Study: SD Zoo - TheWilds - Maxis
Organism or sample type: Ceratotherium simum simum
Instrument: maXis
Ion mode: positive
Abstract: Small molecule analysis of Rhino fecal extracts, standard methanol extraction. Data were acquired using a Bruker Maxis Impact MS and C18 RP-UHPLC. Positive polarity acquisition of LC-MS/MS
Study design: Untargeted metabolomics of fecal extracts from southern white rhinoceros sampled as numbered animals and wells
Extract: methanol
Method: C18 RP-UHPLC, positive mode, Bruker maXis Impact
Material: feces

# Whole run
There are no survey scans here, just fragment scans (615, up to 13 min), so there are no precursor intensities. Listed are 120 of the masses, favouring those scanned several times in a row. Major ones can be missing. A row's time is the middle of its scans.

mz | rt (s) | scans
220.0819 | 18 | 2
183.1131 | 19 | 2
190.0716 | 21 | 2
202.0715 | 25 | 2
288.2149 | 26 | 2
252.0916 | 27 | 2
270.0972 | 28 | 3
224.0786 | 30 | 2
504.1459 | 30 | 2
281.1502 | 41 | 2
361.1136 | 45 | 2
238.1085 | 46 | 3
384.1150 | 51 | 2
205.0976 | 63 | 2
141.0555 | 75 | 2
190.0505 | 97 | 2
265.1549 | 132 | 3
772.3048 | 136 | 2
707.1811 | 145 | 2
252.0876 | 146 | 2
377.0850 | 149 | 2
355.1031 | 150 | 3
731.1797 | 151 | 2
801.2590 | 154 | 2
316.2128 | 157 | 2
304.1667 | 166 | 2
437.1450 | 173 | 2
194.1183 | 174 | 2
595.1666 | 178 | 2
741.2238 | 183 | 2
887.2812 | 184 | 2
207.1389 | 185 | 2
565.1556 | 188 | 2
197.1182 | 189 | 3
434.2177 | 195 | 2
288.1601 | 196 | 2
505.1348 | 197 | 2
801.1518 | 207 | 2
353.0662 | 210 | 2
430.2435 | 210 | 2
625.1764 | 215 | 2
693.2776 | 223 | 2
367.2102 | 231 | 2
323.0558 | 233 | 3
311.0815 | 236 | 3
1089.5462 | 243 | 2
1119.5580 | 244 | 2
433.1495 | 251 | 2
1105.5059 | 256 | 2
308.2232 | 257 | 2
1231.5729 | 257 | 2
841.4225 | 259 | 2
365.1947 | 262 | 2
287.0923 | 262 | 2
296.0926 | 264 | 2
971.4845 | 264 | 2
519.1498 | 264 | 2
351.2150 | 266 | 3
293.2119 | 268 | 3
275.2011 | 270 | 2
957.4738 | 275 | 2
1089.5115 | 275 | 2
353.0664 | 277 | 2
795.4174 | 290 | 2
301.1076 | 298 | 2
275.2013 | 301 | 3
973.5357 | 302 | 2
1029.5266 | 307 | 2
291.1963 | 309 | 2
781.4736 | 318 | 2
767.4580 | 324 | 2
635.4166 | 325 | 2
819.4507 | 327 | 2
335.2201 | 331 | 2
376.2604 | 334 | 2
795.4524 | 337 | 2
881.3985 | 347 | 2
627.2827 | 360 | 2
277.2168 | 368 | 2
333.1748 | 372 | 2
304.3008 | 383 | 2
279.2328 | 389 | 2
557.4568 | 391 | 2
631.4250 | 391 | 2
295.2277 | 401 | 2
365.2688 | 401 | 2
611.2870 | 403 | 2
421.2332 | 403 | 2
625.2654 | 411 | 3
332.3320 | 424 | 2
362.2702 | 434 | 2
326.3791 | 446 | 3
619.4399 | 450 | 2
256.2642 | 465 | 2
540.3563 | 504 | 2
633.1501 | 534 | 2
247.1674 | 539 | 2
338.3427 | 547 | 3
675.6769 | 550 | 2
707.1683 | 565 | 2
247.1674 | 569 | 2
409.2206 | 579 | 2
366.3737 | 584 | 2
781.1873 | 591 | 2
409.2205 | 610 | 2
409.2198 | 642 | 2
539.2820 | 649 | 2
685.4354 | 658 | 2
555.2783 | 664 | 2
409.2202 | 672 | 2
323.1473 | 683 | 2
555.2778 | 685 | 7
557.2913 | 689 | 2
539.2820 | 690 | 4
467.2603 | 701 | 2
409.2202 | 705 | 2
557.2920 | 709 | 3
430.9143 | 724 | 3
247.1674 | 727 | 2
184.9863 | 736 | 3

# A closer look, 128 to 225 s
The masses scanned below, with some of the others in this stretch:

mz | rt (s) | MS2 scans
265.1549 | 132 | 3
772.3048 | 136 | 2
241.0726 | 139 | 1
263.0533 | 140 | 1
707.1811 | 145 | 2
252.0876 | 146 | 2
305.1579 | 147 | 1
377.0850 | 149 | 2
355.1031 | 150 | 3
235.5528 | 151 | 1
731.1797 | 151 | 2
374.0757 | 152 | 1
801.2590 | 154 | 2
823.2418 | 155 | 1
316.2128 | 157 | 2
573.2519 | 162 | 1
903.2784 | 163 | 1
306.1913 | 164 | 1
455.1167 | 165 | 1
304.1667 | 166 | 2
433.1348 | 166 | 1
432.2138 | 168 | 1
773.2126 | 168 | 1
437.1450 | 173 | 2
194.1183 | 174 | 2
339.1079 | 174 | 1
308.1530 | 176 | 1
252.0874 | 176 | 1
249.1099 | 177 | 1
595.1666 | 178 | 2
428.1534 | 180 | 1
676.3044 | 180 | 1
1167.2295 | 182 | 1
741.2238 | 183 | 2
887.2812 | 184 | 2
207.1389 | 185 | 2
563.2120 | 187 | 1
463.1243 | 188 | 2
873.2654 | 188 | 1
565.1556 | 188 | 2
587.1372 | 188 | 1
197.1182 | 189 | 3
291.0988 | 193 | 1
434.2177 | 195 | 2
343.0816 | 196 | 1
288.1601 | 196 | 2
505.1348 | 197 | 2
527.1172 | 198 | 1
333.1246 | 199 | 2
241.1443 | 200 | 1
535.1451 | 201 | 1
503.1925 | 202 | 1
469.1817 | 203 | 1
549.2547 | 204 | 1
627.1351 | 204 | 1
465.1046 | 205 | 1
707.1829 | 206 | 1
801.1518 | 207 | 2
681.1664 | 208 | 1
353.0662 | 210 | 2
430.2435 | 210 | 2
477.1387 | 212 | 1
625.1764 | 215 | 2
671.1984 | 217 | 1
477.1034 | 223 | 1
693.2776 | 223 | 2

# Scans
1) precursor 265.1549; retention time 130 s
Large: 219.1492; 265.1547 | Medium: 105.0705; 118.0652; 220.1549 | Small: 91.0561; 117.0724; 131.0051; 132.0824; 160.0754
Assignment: Precursor loses CH2O2 to 219.1492. Low-mass fragments fit 132.0824 C9H10N+, 118.0652 C8H8N+, 105.0705 C8H9+.

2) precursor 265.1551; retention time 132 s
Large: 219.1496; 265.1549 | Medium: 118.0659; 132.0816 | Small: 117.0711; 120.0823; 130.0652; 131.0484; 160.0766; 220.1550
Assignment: C14H21N2O3+; most likely C14H20N2O3 as [M+H]+. No structure assigned. Estimated probability 0.86.
Peak assignments: 265.1549: precursor | 219.1496: C13H19N2O+ loss of CH2O2 | 160.0766: C10H10NO+ loss of C4H11NO2 | 132.0816: C9H10N+ loss of C5H11NO3 | 130.0652: C9H8N+ loss of C5H13NO3 | 120.0823: C8H10N+ loss of C6H11NO3 | 118.0659: C8H8N+ loss of C6H13NO3 | 117.0711: C9H9+ loss of C5H12N2O3

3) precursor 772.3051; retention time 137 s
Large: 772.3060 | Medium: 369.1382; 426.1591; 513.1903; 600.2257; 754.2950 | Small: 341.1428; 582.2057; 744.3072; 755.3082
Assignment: Precursor loses H2O to 754.2950.

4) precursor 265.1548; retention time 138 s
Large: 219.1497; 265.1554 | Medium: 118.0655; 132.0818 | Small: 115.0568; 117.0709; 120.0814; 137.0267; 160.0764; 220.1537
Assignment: C14H21N2O3+; most likely C14H20N2O3 as [M+H]+. No structure assigned. Estimated probability 0.85.
Peak assignments: 265.1554: precursor | 219.1497: C13H19N2O+ loss of CH2O2 | 132.0818: C9H10N+ loss of C5H11NO3 | 118.0655: C8H8N+ loss of C6H13NO3 | 117.0709: C9H9+ loss of C5H12N2O3

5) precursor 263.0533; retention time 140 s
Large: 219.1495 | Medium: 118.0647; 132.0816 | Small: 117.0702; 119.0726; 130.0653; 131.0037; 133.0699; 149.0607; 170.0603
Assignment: The ion is C11H12NaO6+. This ion alone may not settle the call. Some main peaks are unassigned, so the spectrum may be mixed.

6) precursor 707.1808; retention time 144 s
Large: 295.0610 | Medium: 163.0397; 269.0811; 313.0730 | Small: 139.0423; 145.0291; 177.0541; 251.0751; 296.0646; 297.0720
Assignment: Ion formula probably C32H35O18+. Estimated probability 0.85. Likely class: Aryltetralin lignans.
Peak assignments: 313.0730: C17H13O6+ | 295.0610: C17H11O5+ | 269.0811: C16H13O4+ | 163.0397: C9H7O3+

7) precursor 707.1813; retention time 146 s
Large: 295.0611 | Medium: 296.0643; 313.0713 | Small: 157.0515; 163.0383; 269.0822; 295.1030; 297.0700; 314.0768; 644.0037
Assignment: Ion formula probably C32H35O18+. Estimated probability 0.85.
Peak assignments: 313.0713: C17H13O6+ | 295.0611: C17H11O5+ | 269.0822: C16H13O4+

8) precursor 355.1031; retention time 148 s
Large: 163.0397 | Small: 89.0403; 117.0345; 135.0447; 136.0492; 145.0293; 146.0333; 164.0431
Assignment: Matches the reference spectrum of Chlorogenic Acid. Formula C16H18O9, ion [M+H]+, structure C(=O)(C=Cc1ccc(O)c(O)c1)OC1CC(O)(C(=O)O)CC(O)C1O. Alternative with the same formula: Cryptochlorogenic acid (O=C(C=Cc1ccc(O)c(O)c1)OC1C(O)CC(O)(C(=O)O)CC1O).
Peak assignments: 163.0397: C9H7O3+ loss of C7H12O6 | 145.0293: C9H5O2+ | 135.0447: C8H7O2+ | 117.0345: C8H5O+

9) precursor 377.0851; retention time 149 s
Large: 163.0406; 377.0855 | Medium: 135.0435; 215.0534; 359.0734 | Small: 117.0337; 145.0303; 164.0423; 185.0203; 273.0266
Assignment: Elutes with scan 8, and together they fit one molecule, C16H18O9, as [M+H]+ there and [M+Na]+ here. [M+Na]+ of C16H18O9; best candidate, uncertain: Chlorogenic Acid, O=C(C=Cc1ccc(O)c(O)c1)OC1CC(O)(C(=O)O)CC(O)C1O. Estimated probability 0.54.
Peak assignments: 377.0855: precursor | 273.0266: C10H9O9+ loss of C6H9Na | 215.0534: C7H12NaO6+ loss of C9H6O3 | 163.0406: C9H7O3+ | 145.0303: C9H5O2+ | 117.0337: C8H5O+
Chance of each structure for C16H18O9 [M+Na]+: Chlorogenic Acid, O=C(C=Cc1ccc(O)c(O)c1)OC1CC(O)(C(=O)O)CC(O)C1O (0.54) | Cryptochlorogenic acid, O=C(C=Cc1ccc(O)c(O)c1)OC1C(O)CC(O)(C(=O)O)CC1O (0.13) | 1-Caffeoylquinic acid, O=C(C=Cc1ccc(O)c(O)c1)OC1(C(=O)O)CC(O)C(O)C(O)C1 (0.05) | something else (0.28)

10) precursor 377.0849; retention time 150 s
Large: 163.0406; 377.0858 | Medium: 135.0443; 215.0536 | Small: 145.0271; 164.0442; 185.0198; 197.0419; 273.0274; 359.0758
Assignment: Appears at about the same time as scan 8, and together they fit one molecule, C16H18O9, as [M+H]+ there and [M+Na]+ here. C16H18O9, [M+Na]+: Chlorogenic Acid or an isomer (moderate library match). O=C(C=Cc1ccc(O)c(O)c1)OC1CC(O)(C(=O)O)CC(O)C1O. Belongs to Organic oxygen compounds > Organooxygen compounds.
Peak assignments: 377.0858: precursor | 215.0536: C7H12NaO6+ loss of C9H6O3 | 163.0406: C9H7O3+ | 145.0271: C7H6NaO2+ | 135.0443: C8H7O2+

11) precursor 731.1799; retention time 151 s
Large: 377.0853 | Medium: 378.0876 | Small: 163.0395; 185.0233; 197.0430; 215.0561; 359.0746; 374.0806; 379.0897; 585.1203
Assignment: Comes out with scan 8, and the two masses fit one molecule, C16H18O9, as [M+H]+ there and [2M+Na]+ here. So this ion is probably C32H36NaO18+.
Peak assignments: 163.0395: C9H7O3+

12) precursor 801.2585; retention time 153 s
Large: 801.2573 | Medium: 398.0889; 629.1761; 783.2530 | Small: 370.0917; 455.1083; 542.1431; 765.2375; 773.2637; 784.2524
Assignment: Precursor loses H2O to 783.2530, CO to 773.2637, 2 H2O to 765.2375.

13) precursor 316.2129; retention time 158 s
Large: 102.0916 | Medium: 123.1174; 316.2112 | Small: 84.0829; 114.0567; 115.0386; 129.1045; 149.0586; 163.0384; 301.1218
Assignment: C16H30NO5+; most likely C16H29NO5 as [M+H]+. No structure assigned. This scan alone may not settle the call. Estimated probability 0.85.
Peak assignments: 316.2112: precursor | 123.1174: C9H15+ loss of C7H15NO5 | 114.0567: C5H8NO2+ | 102.0916: C5H12NO+
Chance of each structure for C16H29NO5 [M+H]+: COC(=O)CCC(=O)OCCN1C(C)(C)CC(O)CC1(C)C (0.09) | CC1(C)CC(OC(=O)CCCC(=O)O)CC(C)(C)N1CCO (in silico) (0.03) | something else (0.88)

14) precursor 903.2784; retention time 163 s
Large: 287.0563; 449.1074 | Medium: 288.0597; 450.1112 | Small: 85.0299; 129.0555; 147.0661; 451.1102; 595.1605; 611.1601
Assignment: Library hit: CC1OC(OCC2OC(Oc3c(-c4ccc(O)cc4)oc4cc(OC5OC(CO)C(O)C(O)C5OC5OC(C)C(O)C(O)C5O)cc(O)c4c3=O)C(O)C(O)C2O)C(O)C(O)C1O; C39H50O24; [M+H]+. Regioisomers cannot be ruled out by MS2.
Peak assignments: 287.0563: C15H11O6+ | 147.0661: C6H11O4+ | 129.0555: C6H9O3+ | 85.0299: C4H5O2+

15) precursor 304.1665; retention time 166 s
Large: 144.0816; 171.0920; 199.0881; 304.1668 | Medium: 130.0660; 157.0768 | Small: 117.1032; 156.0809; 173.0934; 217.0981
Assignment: The ion is C16H22N3O3+. Estimated probability 0.99.
Peak assignments: 304.1668: precursor | 217.0981: C12H13N2O2+ loss of C4H9NO | 199.0881: C12H11N2O+ loss of C4H11NO2 | 173.0934: C7H13N2O3+ loss of C9H9N | 171.0920: C11H11N2+ loss of C5H11NO3 | 157.0768: C10H9N2+ loss of C6H13NO3 | 156.0809: C11H10N+ loss of C5H12N2O3 | 144.0816: C10H10N+ loss of C6H12N2O3 | 130.0660: C9H8N+ loss of C7H14N2O3 | 117.1032: C5H13N2O+ loss of C11H9NO2

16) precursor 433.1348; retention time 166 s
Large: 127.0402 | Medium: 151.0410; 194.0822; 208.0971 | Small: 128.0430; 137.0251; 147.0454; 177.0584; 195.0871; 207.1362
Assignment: Tentatively Licoagroside B, Cc1occc(=O)c1OC1OC(COC(=O)CC(C)(O)CC(=O)O)C(O)C(O)C1O or a related isomer (C18H24O12, [M+H]+). Estimated probability 0.66.
Peak assignments: 147.0454: C9H7O2+ | 137.0251: C7H5O3+ | 127.0402: C6H7O3+
Chance of each structure for C18H24O12 [M+H]+: Licoagroside B, Cc1occc(=O)c1OC1OC(COC(=O)CC(C)(O)CC(=O)O)C(O)C(O)C1O (0.20) | something else (0.80)

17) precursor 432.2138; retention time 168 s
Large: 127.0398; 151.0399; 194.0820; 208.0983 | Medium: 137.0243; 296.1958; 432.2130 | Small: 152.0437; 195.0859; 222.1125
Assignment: The ion is C22H30N3O6+. Estimated probability 0.99. Likely class: Benzene and substituted derivatives.
Peak assignments: 432.2130: precursor | 208.0983: C11H14NO3+ | 194.0820: C10H12NO3+ | 151.0399: C8H7O3+ | 137.0243: C7H5O3+ | 127.0398: C6H7O3+

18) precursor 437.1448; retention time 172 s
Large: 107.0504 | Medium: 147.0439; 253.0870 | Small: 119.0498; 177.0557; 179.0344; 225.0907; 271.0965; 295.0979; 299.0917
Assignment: C21H24O10, [M+H]+: Coatlin A or an isomer (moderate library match). c1cc(O)ccc1CC(O)C(=O)c1ccc(O)c(C2OC(CO)C(O)C(O)C2O)c1O Ambiguous: O=C(Cc1ccc(O)cc1)C(O)c1ccc(O)c(C2OC(CO)C(O)C(O)C2O)c1O fits too. (Phenylpropanoids and polyketides / Linear 1,3-diarylpropanoids).
Peak assignments: 299.0917: C17H15O5+ loss of C4H10O5 | 295.0979: C18H15O4+ | 253.0870: C16H13O3+ loss of C5H12O7 | 179.0344: C9H7O4+ | 177.0557: C10H9O3+ | 119.0498: C8H7O+ | 107.0504: C7H7O+

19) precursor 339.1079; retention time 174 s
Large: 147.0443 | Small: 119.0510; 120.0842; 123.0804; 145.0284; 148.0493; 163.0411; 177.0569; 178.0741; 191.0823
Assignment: C16H19O8+; most likely C16H18O8 as [M+H]+. No structure assigned. Estimated probability 0.90. Likely class: Cinnamic acids and derivatives.
Peak assignments: 147.0443: C9H7O2+ loss of C7H12O6 | 145.0284: C9H5O2+ loss of C7H14O6

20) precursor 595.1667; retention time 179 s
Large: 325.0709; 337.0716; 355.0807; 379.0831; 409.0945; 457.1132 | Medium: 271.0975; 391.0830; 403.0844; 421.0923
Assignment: The ion is C27H31O15+. This scan alone may not settle the call.

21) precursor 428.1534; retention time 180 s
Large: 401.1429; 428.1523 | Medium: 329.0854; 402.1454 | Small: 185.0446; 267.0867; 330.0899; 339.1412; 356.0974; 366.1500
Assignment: Precursor loses HCN to 401.1429.

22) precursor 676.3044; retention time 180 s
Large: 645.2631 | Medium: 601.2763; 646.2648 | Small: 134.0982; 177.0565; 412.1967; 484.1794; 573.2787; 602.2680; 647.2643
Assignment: Precursor loses CH5N to 645.2631, C2H5NO2 to 601.2763.

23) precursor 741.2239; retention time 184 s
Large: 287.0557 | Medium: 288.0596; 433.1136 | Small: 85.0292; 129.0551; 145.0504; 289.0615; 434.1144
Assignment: C33H41O19+; most likely C33H40O19 as [M+H]+. No structure assigned. Estimated probability 1.00. Likely class: Flavonoids.
Peak assignments: 433.1136: C21H21O10+ | 287.0557: C15H11O6+
Chance of each structure for C33H40O19 [M+H]+: CC1OC(Oc2cc(O)c3c(=O)c(OC4OC(C)C(O)C(O)C4OC4OC(CO)C(O)C(O)C4O)c(-c4ccc(O)cc4)oc3c2)C(O)C(O)C1O (0.13) | CC1OC(Oc2cc(O)c3c(=O)c(OC4OC(C)C(OC5OC(CO)C(O)C(O)C5O)C(O)C4O)c(-c4ccc(O)cc4)oc3c2)C(O)C(O)C1O (0.13) | Kaempferol-3-Glucoside-2''-Rhamnoside-7-Rhamnoside, CC1OC(Oc2cc(O)c3c(=O)c(OC4OC(CO)C(O)C(O)C4OC4OC(C)C(O)C(O)C4O)c(-c4ccc(O)cc4)oc3c2)C(O)C(O)C1O (0.08) | CC1OC(Oc2c(-c3ccc(O)cc3)oc3cc(OC4OC(CO)C(O)C(O)C4OC4OC(C)C(O)C(O)C4O)cc(O)c3c2=O)C(O)C(O)C1O (0.08) | something else (0.58)

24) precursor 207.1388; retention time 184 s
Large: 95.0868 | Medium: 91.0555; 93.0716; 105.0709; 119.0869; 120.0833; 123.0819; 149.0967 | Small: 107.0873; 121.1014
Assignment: C13H19O2+; most likely C13H18O2 as [M+H]+. No structure assigned. Estimated probability 0.80.
Peak assignments: 149.0967: C10H13O+ loss of C3H6O | 123.0819: C8H11O+ loss of C5H8O | 121.1014: C9H13+ loss of C4H6O2 | 119.0869: C9H11+ loss of C4H8O2 | 105.0709: C8H9+ loss of C5H10O2 | 95.0868: C7H11+ loss of C6H8O2 | 91.0555: C7H7+ loss of C6H12O2
Chance of each structure for C13H18O2 [M+H]+: 4-Oxo-b-ionone, CC(=O)C=CC1=C(C)C(=O)CCC1(C)C (0.06) | 3,5,5-trimethyl-4-[(E)-3-oxobut-1-enyl]cyclohex-3-en-1-one, CC(=O)C=CC1=C(C)CC(=O)CC1(C)C (0.04) | something else (0.90)

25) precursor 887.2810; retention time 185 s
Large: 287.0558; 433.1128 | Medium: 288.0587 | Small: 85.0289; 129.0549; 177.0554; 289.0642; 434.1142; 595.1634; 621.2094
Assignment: Tentatively Astrasikokioside I, CC1OC(OCC2OC(Oc3c(-c4ccc(O)cc4)oc4cc(OC5OC(C)C(O)C(O)C5O)cc(O)c4c3=O)C(OC3OC(C)C(O)C(O)C3O)C(O)C2O)C(O)C(O)C1O or a related isomer (C39H50O23, [M+H]+). Estimated probability 0.53. Likely class: Flavonoids.
Peak assignments: 595.1634: C16H35O23+ | 287.0558: C15H11O6+
Chance of each structure for C39H50O23 [M+H]+: Astrasikokioside I, CC1OC(OCC2OC(Oc3c(-c4ccc(O)cc4)oc4cc(OC5OC(C)C(O)C(O)C5O)cc(O)c4c3=O)C(OC3OC(C)C(O)C(O)C3O)C(O)C2O)C(O)C(O)C1O (0.18) | Kaempferol 3-isorhamninoside-7-rhamnoside, CC1OC(Oc2cc(O)c3c(=O)c(OC4OC(COC5OC(C)C(OC6OC(C)C(O)C(O)C6O)C(O)C5O)C(O)C(O)C4O)c(-c4ccc(O)cc4)oc3c2)C(O)C(O)C1O (0.07) | CC1OC(Oc2cc(O)c3c(=O)c(OC4OC(COC5OC(C)C(O)C(O)C5OC5OC(C)C(O)C(O)C5O)C(O)C(O)C4O)c(-c4ccc(O)cc4)oc3c2)C(O)C(O)C1O (0.05) | something else (0.70)

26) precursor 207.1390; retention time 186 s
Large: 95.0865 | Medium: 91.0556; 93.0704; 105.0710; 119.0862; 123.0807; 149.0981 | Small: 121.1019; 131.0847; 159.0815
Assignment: C13H19O2+; most likely C13H18O2 as [M+H]+. No structure assigned. Estimated probability 0.78.
Peak assignments: 159.0815: C11H11O+ | 123.0807: C8H11O+ loss of C5H8O | 121.1019: C9H13+ loss of C4H6O2 | 119.0862: C9H11+ loss of C4H8O2 | 105.0710: C8H9+ loss of C5H10O2 | 95.0865: C7H11+ loss of C6H8O2 | 93.0704: C7H9+ loss of C6H10O2 | 91.0556: C7H7+ loss of C6H12O2
Chance of each structure for C13H18O2 [M+H]+: 4-Oxo-b-ionone, CC(=O)C=CC1=C(C)C(=O)CCC1(C)C (0.06) | 3,5,5-trimethyl-4-[(E)-3-oxobut-1-enyl]cyclohex-3-en-1-one, CC(=O)C=CC1=C(C)CC(=O)CC1(C)C (0.04) | something else (0.90)

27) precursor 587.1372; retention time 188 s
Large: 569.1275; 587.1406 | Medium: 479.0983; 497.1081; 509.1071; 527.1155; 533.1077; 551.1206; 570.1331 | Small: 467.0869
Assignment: Level 3: C26H28O14 | [M+Na]+ | Schaftoside or isomer | O=c1cc(-c2ccc(O)cc2)oc2c(C3OCC(O)C(O)C3O)c(O)c(C3OC(CO)C(O)C(O)C3O)c(O)c12 Alternative with the same formula: Isoschaftoside (O=c1cc(-c2ccc(O)cc2)oc2c(C3OC(CO)C(O)C(O)C3O)c(O)c(C3OCC(O)C(O)C3O)c(O)c12). Compound class: Phenylpropanoids and polyketides > Flavonoids.
Peak assignments: 587.1406: precursor | 569.1275: C26H26NaO13+ loss of H2O | 509.1071: C24H22NaO11+ loss of C2H6O3 | 497.1081: C23H22NaO11+ loss of C3H6O3

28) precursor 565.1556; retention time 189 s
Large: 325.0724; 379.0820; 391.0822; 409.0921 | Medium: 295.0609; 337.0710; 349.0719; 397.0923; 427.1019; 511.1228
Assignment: Appears at about the same time as scan 27, and the two masses fit one molecule, C26H28O14, as [M+Na]+ there and [M+H]+ here. So this ion is probably C26H29O14+.

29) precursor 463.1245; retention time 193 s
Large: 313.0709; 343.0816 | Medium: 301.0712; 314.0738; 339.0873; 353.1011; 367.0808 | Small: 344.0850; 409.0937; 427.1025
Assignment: The ion is C22H23O11+. This scan alone may not settle the call.

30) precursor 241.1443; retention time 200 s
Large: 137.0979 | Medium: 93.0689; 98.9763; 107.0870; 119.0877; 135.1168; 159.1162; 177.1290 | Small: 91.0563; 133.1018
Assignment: Ion formula probably C13H21O4+. The call may need more than this one scan. Estimated probability 0.66.
Peak assignments: 177.1290: C12H17O+ loss of CH2O2 + H2O | 137.0979: C9H13O+ loss of C4H8O3 | 135.1168: C10H15+ loss of C3H6O4 | 133.1018: C10H13+ loss of C3H8O4 | 107.0870: C8H11+ loss of C5H10O4

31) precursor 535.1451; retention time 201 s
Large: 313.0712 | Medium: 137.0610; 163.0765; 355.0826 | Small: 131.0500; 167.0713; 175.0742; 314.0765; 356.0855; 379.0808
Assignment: C25H27O13+; most likely C25H26O13 as [M+H]+. No structure assigned. Estimated probability 0.87.
Peak assignments: 355.0826: C19H15O7+ loss of C6H12O6 | 313.0712: C17H13O6+ | 167.0713: C9H11O3+ | 163.0765: C10H11O2+ | 137.0610: C8H9O2+ | 131.0500: C9H7O+

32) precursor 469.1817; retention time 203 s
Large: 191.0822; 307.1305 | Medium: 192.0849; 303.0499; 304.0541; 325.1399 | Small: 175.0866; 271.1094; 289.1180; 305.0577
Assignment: Precursor loses C6H10O5 to 307.1305, C6H12O6 to 289.1180.

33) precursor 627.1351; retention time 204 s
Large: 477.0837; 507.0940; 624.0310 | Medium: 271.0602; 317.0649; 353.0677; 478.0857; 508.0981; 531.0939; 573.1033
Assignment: Precursor loses 3 H2O to 573.1033.

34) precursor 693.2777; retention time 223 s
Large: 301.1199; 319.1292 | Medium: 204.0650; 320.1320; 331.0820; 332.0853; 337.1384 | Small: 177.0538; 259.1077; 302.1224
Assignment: C35H41N4O11+; most likely C35H40N4O11 as [M+H]+. No structure assigned. Estimated probability 0.78.
Peak assignments: 337.1384: C11H21N4O8+ | 319.1292: C16H19N2O5+ | 301.1199: C16H17N2O4+
Chance of each structure for C35H40N4O11 [M+H]+: COC(=O)C1C(=O)c2c([nH]c(Cc3[nH]c(C=O)c(C)c3CCO)c2C)C1c1[nH]c(C=C2NC(=O)C(C(O)C(O)O)=C2C)c(C)c1CCC(=O)O (in silico) (0.05) | COC(=O)C1C(=O)c2c([nH]c(Cc3[nH]c(C=O)c(C)c3CCO)c2C)C1c1[nH]c(C=C2NC(=O)C(C(O)CO)=C2CO)c(C)c1CCC(=O)O (in silico) (0.05) | something else (0.90)

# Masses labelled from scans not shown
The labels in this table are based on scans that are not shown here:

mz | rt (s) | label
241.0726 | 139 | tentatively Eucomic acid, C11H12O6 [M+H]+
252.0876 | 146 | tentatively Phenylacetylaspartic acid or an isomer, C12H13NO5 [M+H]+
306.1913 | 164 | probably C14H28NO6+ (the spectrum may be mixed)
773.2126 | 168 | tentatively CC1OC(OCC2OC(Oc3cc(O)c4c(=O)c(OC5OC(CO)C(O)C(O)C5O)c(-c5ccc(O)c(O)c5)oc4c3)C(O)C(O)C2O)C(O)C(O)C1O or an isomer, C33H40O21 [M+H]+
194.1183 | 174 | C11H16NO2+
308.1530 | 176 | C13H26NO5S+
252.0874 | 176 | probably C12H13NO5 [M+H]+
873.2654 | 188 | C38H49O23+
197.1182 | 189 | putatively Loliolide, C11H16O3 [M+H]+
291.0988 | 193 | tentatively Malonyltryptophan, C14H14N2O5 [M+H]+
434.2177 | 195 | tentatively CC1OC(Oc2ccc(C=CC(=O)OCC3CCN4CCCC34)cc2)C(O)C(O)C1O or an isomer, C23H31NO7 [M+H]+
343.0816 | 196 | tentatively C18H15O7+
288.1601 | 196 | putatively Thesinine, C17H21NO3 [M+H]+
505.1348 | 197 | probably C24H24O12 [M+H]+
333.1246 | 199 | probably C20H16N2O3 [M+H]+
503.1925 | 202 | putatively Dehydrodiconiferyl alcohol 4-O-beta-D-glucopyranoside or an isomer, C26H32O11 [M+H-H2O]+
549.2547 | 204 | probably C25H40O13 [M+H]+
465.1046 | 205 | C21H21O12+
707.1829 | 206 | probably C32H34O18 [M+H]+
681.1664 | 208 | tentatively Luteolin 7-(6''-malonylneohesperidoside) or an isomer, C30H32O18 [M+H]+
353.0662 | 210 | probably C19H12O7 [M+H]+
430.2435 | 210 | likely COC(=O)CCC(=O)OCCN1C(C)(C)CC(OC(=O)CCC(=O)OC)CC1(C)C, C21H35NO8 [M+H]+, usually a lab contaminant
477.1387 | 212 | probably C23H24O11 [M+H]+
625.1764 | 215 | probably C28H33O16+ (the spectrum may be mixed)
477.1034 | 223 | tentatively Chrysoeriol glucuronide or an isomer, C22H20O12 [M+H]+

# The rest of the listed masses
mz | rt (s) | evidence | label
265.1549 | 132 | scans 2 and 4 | probably C14H20N2O3 [M+H]+
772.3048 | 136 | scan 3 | unassigned
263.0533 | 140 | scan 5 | probably C11H12NaO6+ (the spectrum may be mixed)
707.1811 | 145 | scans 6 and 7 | tentatively C32H35O18+
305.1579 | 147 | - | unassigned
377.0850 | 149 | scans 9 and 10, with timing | probably [M+Na]+ of the molecule that gives 355.1031 (putatively Chlorogenic Acid or an isomer)
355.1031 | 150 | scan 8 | putatively Chlorogenic Acid or an isomer, C16H18O9 [M+H]+
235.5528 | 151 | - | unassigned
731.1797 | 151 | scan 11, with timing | probably [2M+Na]+ of the molecule that gives 355.1031 (putatively Chlorogenic Acid or an isomer)
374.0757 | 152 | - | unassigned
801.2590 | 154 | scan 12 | unassigned
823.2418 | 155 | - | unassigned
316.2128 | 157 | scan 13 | probably C16H29NO5 [M+H]+
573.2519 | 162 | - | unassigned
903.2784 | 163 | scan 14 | putatively CC1OC(OCC2OC(Oc3c(-c4ccc(O)cc4)oc4cc(OC5OC(CO)C(O)C(O)C5OC5OC(C)C(O)C(O)C5O)cc(O)c4c3=O)C(O)C(O)C2O)C(O)C(O)C1O or an isomer, C39H50O24 [M+H]+
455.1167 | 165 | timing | probably [M+Na]+ of the molecule that gives 433.1348 (tentatively Licoagroside B or an isomer)
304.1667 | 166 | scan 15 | C16H22N3O3+
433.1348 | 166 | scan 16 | tentatively Licoagroside B or an isomer, C18H24O12 [M+H]+
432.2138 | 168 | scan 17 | C22H30N3O6+
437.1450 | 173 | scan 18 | tentatively Coatlin A or an isomer, C21H24O10 [M+H]+
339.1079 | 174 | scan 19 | probably C16H18O8 [M+H]+
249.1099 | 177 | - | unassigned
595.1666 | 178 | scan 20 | probably C27H31O15+
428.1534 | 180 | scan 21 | unassigned
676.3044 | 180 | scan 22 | unassigned
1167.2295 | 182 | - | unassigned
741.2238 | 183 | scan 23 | probably C33H40O19 [M+H]+
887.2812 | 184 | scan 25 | tentatively Astrasikokioside I or an isomer, C39H50O23 [M+H]+
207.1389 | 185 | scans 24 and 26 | probably C13H18O2 [M+H]+
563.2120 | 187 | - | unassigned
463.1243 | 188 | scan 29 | probably C22H23O11+
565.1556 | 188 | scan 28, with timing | probably [M+H]+ of the molecule that gives 587.1372 (tentatively Schaftoside or an isomer)
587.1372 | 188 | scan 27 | tentatively Schaftoside or an isomer, C26H28O14 [M+Na]+
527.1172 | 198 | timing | probably [M+Na]+ of the molecule that gives 505.1348 (C24H24O12)
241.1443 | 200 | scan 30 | tentatively C13H21O4+
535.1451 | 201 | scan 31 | probably C25H26O13 [M+H]+
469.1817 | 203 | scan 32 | unassigned
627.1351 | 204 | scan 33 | unassigned
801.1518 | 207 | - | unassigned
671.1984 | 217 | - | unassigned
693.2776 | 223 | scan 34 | probably C35H40N4O11 [M+H]+

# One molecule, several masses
- At 150 s, 3 masses probably come from one molecule, putatively Chlorogenic Acid or an isomer (C16H18O9): 355.1031 [M+H]+, 377.0850 [M+Na]+ and 731.1797 [2M+Na]+.
- At 166 s, 2 masses probably come from one molecule, tentatively Licoagroside B or an isomer (C18H24O12): 433.1348 [M+H]+ and 455.1167 [M+Na]+.
- At 188 s, 2 masses probably come from one molecule, tentatively Schaftoside or an isomer (C26H28O14): 587.1372 [M+Na]+ and 565.1556 [M+H]+.
- At 197 s, 2 masses probably come from one molecule, C24H24O12: 505.1348 [M+H]+ and 527.1172 [M+Na]+.